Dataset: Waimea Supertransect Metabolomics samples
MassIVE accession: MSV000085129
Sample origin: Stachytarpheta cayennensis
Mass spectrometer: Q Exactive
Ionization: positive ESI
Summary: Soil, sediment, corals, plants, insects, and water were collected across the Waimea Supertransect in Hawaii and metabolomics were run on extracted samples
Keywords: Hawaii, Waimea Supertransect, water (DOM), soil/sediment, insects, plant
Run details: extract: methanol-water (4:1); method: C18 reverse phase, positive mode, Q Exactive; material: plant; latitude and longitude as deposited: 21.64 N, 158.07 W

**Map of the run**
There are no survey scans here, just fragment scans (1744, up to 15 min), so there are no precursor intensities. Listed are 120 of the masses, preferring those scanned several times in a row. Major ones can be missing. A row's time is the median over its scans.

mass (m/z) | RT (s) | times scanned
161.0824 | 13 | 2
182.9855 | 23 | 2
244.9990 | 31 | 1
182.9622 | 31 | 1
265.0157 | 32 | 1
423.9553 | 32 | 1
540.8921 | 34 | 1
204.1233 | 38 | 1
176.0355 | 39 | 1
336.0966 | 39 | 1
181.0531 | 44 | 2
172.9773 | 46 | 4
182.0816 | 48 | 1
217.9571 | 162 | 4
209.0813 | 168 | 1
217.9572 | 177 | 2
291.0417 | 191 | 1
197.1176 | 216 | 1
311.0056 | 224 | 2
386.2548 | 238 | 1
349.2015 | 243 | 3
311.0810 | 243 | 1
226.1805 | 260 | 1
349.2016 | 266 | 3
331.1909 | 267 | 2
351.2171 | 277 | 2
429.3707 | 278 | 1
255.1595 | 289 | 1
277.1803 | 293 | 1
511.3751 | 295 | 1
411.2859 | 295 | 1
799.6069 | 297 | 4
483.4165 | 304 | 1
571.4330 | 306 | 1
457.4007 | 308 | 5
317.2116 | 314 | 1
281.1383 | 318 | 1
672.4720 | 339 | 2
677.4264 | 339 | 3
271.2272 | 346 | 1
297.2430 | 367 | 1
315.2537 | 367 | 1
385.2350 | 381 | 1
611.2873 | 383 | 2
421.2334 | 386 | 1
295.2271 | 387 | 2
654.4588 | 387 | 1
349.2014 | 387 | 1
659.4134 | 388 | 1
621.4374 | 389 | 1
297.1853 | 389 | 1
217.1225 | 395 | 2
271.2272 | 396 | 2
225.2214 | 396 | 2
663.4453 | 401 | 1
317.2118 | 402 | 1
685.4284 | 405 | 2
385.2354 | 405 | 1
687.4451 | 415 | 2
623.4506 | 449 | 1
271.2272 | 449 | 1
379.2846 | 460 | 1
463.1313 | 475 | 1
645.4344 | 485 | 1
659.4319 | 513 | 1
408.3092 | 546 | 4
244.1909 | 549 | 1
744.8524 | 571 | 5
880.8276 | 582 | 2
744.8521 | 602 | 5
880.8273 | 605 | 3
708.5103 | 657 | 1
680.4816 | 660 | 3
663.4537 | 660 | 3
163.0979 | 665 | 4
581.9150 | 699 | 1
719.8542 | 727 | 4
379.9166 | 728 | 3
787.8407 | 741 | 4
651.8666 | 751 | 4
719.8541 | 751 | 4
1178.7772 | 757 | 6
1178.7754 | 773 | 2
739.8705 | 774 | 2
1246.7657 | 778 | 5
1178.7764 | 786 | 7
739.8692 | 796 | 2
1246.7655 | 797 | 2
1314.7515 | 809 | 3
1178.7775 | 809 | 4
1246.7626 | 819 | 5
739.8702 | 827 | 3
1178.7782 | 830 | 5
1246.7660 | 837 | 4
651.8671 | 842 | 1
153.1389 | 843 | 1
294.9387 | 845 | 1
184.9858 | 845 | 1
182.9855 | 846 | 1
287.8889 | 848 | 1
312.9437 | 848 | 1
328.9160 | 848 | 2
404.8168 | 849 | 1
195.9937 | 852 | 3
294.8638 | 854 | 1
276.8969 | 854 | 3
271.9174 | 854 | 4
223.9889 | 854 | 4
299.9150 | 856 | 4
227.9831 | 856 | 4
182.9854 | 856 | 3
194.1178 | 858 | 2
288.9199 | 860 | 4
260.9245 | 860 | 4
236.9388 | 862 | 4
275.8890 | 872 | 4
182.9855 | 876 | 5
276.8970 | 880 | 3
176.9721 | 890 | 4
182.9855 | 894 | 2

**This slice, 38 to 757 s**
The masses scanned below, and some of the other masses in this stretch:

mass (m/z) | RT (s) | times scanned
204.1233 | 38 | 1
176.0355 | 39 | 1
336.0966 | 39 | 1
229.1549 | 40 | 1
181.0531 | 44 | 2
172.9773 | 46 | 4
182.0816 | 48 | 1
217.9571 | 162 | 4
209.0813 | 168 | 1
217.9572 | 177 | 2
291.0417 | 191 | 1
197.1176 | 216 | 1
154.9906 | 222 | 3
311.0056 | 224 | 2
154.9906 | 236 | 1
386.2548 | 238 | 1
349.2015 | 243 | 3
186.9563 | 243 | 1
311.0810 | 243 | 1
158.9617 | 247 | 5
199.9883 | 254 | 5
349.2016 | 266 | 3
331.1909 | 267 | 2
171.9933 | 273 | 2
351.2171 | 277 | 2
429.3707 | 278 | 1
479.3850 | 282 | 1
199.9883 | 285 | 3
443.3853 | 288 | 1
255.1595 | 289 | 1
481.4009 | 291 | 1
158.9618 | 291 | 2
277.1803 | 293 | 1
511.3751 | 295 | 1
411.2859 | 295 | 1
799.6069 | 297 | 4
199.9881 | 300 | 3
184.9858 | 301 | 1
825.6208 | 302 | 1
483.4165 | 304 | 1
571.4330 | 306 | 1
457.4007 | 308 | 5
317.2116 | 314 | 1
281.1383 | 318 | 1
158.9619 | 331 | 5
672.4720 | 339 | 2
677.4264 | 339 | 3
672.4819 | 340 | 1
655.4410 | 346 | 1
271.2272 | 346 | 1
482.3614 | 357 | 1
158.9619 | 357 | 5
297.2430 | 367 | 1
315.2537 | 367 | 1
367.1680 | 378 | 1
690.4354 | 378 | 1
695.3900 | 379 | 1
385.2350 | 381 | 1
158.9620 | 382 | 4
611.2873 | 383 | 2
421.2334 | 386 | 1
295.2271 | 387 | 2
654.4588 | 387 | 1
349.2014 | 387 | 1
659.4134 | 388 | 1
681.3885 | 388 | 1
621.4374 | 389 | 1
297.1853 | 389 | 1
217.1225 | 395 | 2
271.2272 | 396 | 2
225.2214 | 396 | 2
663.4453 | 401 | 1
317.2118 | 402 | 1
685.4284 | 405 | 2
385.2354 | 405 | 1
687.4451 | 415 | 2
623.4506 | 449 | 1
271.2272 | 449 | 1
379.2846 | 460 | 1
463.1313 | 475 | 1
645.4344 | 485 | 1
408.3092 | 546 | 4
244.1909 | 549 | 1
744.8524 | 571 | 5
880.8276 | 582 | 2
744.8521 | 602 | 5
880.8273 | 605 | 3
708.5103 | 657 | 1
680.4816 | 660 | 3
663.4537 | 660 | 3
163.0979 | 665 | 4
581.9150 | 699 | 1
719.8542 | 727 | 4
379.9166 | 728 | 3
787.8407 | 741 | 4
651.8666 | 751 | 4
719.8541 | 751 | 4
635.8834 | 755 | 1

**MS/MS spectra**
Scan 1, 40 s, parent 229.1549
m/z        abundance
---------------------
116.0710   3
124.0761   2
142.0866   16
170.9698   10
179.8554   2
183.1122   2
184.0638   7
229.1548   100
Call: Best ion formula, uncertain: C11H21N2O3+.

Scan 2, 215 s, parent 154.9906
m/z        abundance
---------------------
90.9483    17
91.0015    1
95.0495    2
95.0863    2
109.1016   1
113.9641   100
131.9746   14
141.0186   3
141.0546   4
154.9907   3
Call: Likely iron adduct ion: FeC4H7N2O+.

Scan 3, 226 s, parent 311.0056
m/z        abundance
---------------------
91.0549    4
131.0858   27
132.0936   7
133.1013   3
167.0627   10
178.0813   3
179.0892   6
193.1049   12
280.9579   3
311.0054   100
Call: No confident formula. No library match.

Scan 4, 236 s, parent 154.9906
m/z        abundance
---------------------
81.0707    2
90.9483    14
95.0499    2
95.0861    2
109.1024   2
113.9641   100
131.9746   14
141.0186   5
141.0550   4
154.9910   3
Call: Likely iron adduct ion: FeC4H7N2O+.

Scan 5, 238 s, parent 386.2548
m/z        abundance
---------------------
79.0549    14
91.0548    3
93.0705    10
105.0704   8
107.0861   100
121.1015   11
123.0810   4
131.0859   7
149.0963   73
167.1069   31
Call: C20H36NO6+; most likely C10H16O3 as [2M+NH4]+. No structure assigned. This ion alone may not settle the call.
Fragment ions: 79.0549: C6H7+ | 93.0705: C7H9+ | 105.0704: C8H9+ | 107.0861: C8H11+ | 121.1015: C9H13+ | 123.0810: C8H11O+ | 131.0859: C10H11+ | 149.0963: C10H13O+ | 167.1069: C10H15O2+

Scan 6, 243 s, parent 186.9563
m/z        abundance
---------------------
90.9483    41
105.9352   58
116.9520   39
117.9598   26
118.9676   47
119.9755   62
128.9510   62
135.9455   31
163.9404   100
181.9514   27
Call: Reads as inorganic or metal-containing ion.

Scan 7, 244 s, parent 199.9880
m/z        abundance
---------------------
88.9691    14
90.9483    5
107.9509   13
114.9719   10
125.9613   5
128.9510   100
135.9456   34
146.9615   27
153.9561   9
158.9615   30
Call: Reads as inorganic or metal-containing ion.

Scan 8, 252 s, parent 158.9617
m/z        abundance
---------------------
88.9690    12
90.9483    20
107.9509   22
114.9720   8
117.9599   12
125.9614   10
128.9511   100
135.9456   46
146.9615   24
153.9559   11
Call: Reads as salt cluster ion.

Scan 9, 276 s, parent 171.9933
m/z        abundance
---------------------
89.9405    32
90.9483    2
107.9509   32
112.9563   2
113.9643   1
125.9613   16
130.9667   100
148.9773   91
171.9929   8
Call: Reads as inorganic or metal-containing ion.

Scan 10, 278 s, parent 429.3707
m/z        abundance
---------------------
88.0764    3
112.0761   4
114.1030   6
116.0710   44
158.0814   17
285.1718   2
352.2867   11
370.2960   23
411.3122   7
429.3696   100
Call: Best ion formula, uncertain: C24H49N2O4+.
Fragment ions: 88.0764: C4H10NO+ | 112.0761: C6H10NO+ | 116.0710: C5H10NO2+ | 158.0814: C7H12NO3+ | 352.2867: C21H38NO3+ | 370.2960: C21H40NO4+ (C3H9N lost) | 429.3696: C24H49N2O4+ (precursor)

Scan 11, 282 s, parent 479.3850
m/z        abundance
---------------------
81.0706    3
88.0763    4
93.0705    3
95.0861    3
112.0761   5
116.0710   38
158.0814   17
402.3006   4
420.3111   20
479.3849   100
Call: Best ion formula, uncertain: C28H51N2O4+.
Fragment ions: 81.0706: C6H9+ | 88.0763: C4H10NO+ | 93.0705: C7H9+ | 95.0861: C7H11+ | 112.0761: C6H10NO+ | 116.0710: C5H10NO2+ | 158.0814: C7H12NO3+ | 402.3006: C25H40NO3+ | 420.3111: C25H42NO4+ (C3H9N lost) | 479.3849: C28H51N2O4+ (precursor)

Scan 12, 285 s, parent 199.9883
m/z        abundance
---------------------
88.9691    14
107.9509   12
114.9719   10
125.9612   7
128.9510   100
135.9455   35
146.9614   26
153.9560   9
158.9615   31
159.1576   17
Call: Reads as inorganic or metal-containing ion.

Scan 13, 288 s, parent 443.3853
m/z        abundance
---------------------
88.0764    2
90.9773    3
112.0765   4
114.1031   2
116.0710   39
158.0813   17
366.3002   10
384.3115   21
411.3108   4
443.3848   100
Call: Mass differences fit C3H9N to 384.3115. Formula candidates: C25H51N2O4+, score 0.89. Top candidate: [M+H]+ of C25H50N2O4. If C25H51N2O4+: fragment formulas: 384.3115 C22H42NO4+, 366.3002 C22H40NO3+, 158.0813 C7H12NO3+, 116.0710 C5H10NO2+, 112.0765 C6H10NO+, 88.0764 C4H10NO+. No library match.

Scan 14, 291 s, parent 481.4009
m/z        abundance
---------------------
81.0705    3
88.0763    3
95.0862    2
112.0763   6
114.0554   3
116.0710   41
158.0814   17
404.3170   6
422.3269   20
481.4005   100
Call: Best ion formula, uncertain: C28H53N2O4+.
Fragment ions: 81.0705: C6H9+ | 88.0763: C4H10NO+ | 95.0862: C7H11+ | 112.0763: C6H10NO+ | 114.0554: C5H8NO2+ | 116.0710: C5H10NO2+ | 158.0814: C7H12NO3+ | 404.3170: C25H42NO3+ | 422.3269: C25H44NO4+ (C3H9N lost) | 481.4005: C28H53N2O4+ (precursor)

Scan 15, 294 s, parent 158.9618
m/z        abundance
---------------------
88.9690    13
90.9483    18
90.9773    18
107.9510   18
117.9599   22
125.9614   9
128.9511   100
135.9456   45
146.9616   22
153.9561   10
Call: Reads as salt cluster ion.

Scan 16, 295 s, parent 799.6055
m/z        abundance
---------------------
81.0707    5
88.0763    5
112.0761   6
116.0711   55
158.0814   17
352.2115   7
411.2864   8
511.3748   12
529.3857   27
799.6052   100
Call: No confident formula. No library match.

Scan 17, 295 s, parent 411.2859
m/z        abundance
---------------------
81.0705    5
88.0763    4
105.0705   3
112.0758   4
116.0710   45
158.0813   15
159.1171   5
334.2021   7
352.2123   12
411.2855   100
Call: Best ion formula, uncertain: C22H39N2O5+. This ion alone may not settle the call.
Fragment ions: 81.0705: C6H9+ | 88.0763: C4H10NO+ | 105.0705: C8H9+ | 112.0758: C6H10NO+ | 116.0710: C5H10NO2+ | 158.0813: C7H12NO3+ | 159.1171: C12H15+ | 334.2021: C19H28NO4+ | 352.2123: C19H30NO5+ (C3H9N lost) | 411.2855: C22H39N2O5+ (precursor)

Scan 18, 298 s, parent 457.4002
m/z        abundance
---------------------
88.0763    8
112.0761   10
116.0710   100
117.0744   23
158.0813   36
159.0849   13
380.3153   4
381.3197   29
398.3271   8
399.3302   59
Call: The ion is C26H53N2O4+. A better scan would help confirm this.
Fragment ions: 88.0763: C4H10NO+ | 112.0761: C6H10NO+ | 116.0710: C5H10NO2+ | 158.0813: C7H12NO3+ | 380.3153: C23H42NO3+ | 398.3271: C23H44NO4+ (C3H9N lost)

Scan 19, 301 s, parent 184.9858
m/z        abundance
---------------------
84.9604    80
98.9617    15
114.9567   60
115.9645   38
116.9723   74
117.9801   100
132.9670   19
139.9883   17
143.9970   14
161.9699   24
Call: Reads as inorganic or metal-containing ion.

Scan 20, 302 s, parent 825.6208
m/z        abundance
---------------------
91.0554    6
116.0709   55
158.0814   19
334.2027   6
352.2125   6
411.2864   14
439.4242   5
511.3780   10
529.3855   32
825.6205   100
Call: No confident formula. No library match.

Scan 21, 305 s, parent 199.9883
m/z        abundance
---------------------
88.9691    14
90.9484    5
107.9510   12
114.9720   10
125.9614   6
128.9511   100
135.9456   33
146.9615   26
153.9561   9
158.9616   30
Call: Reads as inorganic or metal-containing ion.

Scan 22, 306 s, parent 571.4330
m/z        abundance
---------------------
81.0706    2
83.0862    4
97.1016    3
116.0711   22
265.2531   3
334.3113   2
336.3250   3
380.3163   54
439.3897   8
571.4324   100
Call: Mass differences fit C5H8O4 to 439.3897. Formula candidates: C31H59N2O7+, score 0.55. If C31H59N2O7+: fragment formulas: 439.3897 C26H51N2O3+, 380.3163 C23H42NO3+, 334.3113 C22H40NO+, 265.2531 C18H33O+, 116.0711 C5H10NO2+, 97.1016 C7H13+, 83.0862 C6H11+. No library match.

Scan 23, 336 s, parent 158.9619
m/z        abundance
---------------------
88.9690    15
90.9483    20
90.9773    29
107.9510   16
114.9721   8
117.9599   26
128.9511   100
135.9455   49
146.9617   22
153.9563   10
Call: Reads as salt cluster ion.

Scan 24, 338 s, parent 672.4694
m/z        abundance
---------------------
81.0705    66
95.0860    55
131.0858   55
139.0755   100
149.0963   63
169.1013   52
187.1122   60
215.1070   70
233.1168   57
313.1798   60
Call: Formula candidates: C36H66NO10+, score 0.75. Top candidate: [M+NH4]+ of C36H62O10. If C36H66NO10+: assigned ions: 313.1798 C20H25O3+, 215.1070 C14H15O2+, 187.1122 C13H15O+, 169.1013 C13H13+, 149.0963 C10H13O+, 139.0755 C8H11O2+, 131.0858 C10H11+, 95.0860 C7H11+, 81.0705 C6H9+. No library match.

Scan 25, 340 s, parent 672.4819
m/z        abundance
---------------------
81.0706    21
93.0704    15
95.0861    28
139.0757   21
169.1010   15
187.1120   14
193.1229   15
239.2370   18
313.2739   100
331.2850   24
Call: Formula candidates: C40H66NO7+, score 0.16. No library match.

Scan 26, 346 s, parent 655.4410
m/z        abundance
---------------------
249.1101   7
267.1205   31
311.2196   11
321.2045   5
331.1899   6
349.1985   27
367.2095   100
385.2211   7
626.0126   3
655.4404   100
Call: Best ion formula, uncertain: C36H63O10+. This ion alone may not settle the call.

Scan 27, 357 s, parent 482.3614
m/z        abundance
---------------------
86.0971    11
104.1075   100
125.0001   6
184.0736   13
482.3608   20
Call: Probably LPC O-16:0, C24H52NO6P, as [M+H]+.
Fragment ions: 86.0971: C5H12N+ | 104.1075: C5H14NO+ | 125.0001: C2H6O4P+ | 184.0736: C5H15NO4P+ | 482.3608: C24H53NO6P+ (precursor)

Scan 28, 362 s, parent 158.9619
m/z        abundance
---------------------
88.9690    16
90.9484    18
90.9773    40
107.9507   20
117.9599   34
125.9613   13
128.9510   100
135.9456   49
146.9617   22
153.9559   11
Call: Reads as salt cluster ion.

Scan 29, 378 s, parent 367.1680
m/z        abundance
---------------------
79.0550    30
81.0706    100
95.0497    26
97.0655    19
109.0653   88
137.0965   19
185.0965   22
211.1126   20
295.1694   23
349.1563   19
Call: No confident formula. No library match.

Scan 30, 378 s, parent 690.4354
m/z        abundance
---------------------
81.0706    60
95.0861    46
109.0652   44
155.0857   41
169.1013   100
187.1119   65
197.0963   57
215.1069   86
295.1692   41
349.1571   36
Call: Formula candidates: C35H65NO10P+, score 0.58. If C35H65NO10P+: fragment formulas: 349.1571 C19H26O4P+, 215.1069 C14H15O2+, 197.0963 C14H13O+, 187.1119 C13H15O+, 169.1013 C13H13+, 155.0857 C12H11+, 109.0652 C7H9O+, 95.0861 C7H11+, 81.0706 C6H9+. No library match.

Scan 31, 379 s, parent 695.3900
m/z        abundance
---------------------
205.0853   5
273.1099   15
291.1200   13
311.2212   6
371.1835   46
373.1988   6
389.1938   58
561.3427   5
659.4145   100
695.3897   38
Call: Best ion formula, uncertain: C35H58NaO12+. The selected precursor is its M+2 isotope peak.

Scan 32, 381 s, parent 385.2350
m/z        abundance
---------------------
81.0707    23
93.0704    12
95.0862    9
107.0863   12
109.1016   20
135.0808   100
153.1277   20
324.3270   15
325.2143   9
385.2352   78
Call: Formula candidates: C17H38O7P+, score 0.17; C19H33N2O6+, score 0.12. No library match.

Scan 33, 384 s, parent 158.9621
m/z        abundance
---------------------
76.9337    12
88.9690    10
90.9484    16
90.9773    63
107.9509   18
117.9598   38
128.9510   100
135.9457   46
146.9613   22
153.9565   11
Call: Reads as salt cluster ion.

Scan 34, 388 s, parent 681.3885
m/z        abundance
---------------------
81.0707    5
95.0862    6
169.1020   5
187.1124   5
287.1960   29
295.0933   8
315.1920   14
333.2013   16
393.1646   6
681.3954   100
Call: No confident formula. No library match.

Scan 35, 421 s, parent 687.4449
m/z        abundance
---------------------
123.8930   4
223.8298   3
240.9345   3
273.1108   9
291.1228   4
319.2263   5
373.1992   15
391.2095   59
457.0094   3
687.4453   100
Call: Formula candidates: C38H64NaO9+, score 0.48; C35H68KO10+, score 0.12. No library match.

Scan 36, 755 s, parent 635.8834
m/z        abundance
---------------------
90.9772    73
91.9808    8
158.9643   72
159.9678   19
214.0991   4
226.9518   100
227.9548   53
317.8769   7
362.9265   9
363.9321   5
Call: Reads as inorganic or metal-containing ion.

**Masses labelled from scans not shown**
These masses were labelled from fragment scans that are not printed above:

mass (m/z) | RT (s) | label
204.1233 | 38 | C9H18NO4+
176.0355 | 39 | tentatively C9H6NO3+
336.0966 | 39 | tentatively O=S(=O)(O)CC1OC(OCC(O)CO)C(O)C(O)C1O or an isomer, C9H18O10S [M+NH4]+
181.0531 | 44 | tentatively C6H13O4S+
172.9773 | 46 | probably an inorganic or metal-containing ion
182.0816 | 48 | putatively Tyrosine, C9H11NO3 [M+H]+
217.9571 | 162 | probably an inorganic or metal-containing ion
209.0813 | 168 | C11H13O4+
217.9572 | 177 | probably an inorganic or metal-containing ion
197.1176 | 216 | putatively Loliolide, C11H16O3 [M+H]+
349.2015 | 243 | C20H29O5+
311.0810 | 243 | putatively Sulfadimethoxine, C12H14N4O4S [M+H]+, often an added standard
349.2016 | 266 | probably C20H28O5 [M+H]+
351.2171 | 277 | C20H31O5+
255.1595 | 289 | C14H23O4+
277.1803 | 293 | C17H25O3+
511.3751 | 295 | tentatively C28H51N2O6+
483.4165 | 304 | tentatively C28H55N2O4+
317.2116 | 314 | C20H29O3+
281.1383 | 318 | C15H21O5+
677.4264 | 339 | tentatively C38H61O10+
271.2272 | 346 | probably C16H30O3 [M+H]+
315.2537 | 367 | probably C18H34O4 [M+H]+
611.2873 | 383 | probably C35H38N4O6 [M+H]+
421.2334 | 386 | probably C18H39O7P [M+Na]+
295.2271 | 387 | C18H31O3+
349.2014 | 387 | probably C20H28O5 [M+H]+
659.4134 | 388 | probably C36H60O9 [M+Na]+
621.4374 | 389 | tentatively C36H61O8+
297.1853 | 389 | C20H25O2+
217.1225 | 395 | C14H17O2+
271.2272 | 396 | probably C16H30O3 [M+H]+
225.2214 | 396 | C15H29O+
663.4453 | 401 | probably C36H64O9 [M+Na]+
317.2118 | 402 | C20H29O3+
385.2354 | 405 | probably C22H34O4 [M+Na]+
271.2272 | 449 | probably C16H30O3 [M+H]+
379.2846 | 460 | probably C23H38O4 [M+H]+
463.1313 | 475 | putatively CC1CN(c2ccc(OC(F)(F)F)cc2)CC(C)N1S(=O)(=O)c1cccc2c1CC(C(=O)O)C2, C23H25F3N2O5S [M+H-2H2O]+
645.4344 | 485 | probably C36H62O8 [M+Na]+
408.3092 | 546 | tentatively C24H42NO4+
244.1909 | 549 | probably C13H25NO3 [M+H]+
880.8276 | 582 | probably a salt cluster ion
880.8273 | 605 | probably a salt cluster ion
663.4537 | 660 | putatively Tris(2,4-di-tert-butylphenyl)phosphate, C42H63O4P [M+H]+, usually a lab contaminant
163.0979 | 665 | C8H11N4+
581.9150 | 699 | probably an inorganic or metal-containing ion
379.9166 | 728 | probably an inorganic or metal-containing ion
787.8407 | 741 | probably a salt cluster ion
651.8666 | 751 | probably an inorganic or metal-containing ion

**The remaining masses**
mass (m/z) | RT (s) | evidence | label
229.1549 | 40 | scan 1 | tentatively C11H21N2O3+
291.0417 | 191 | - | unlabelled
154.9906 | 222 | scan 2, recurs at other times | probably an iron adduct ion (perhaps background, or a peak's tail)
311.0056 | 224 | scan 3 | unlabelled
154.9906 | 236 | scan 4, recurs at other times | probably an iron adduct ion (perhaps background, or a peak's tail)
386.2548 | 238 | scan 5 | probably C10H16O3 [2M+NH4]+
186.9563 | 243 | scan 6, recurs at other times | probably an inorganic or metal-containing ion (perhaps background, or a peak's tail)
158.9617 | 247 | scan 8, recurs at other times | probably a salt cluster ion (perhaps background, or a peak's tail)
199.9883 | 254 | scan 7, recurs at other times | probably an inorganic or metal-containing ion (perhaps background, or a peak's tail)
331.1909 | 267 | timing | probably [M+H-H2O]+ of the molecule that gives 349.2016 (C20H28O5)
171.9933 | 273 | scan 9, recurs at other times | probably an inorganic or metal-containing ion (perhaps background, or a peak's tail)
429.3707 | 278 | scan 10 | tentatively C24H49N2O4+
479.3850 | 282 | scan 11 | tentatively C28H51N2O4+
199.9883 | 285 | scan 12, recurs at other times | probably an inorganic or metal-containing ion (perhaps background, or a peak's tail)
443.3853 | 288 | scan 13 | unlabelled
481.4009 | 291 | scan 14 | tentatively C28H53N2O4+
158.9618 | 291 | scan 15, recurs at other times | probably a salt cluster ion (perhaps background, or a peak's tail)
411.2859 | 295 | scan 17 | tentatively C22H39N2O5+
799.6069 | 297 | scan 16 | unlabelled
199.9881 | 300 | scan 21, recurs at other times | probably an inorganic or metal-containing ion (perhaps background, or a peak's tail)
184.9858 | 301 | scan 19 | probably an inorganic or metal-containing ion
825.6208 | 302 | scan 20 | unlabelled
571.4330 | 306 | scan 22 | unlabelled
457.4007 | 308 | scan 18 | probably C26H53N2O4+
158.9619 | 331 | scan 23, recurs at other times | probably a salt cluster ion (perhaps background, or a peak's tail)
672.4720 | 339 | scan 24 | unlabelled
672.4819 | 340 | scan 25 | unlabelled
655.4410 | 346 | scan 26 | tentatively C36H63O10+
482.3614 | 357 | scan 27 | likely LPC O-16:0, C24H52NO6P [M+H]+
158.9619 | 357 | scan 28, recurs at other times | probably a salt cluster ion (perhaps background, or a peak's tail)
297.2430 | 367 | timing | probably [M+H-H2O]+ of the molecule that gives 315.2537 (C18H34O4)
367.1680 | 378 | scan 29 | unlabelled
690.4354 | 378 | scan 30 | unlabelled
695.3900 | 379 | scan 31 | perhaps an isotope peak of C35H58NaO12+
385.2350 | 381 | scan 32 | unlabelled
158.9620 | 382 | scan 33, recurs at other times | probably a salt cluster ion (perhaps background, or a peak's tail)
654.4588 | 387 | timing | probably [M+NH4]+ of the molecule that gives 659.4134 (C36H60O9)
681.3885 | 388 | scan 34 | unlabelled
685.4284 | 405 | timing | probably [M+2Na-H]+ of the molecule that gives 663.4453 (C36H64O9)
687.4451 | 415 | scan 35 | unlabelled
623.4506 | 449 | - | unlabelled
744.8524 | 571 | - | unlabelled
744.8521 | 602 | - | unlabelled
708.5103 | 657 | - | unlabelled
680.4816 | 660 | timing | probably [M+NH4]+ of the molecule that gives 663.4537 (putatively Tris(2,4-di-tert-butylphenyl)phosphate), usually a lab contaminant
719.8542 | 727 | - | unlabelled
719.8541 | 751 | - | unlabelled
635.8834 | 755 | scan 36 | probably an inorganic or metal-containing ion

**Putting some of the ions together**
- At 266 s, 2 masses probably come from one molecule, C20H28O5: 349.2016 [M+H]+ and 331.1909 [M+H-H2O]+.
- At 367 s, 2 masses probably come from one molecule, C18H34O4: 315.2537 [M+H]+ and 297.2430 [M+H-H2O]+.
- At 388 s, 2 masses probably come from one molecule, C36H60O9: 659.4134 [M+Na]+ and 654.4588 [M+NH4]+.
- At 401 s, 2 masses probably come from one molecule, C36H64O9: 663.4453 [M+Na]+ and 685.4284 [M+2Na-H]+.
- At 660 s, 2 masses probably come from one molecule, putatively Tris(2,4-di-tert-butylphenyl)phosphate (C42H63O4P), usually a lab contaminant: 663.4537 [M+H]+ and 680.4816 [M+NH4]+.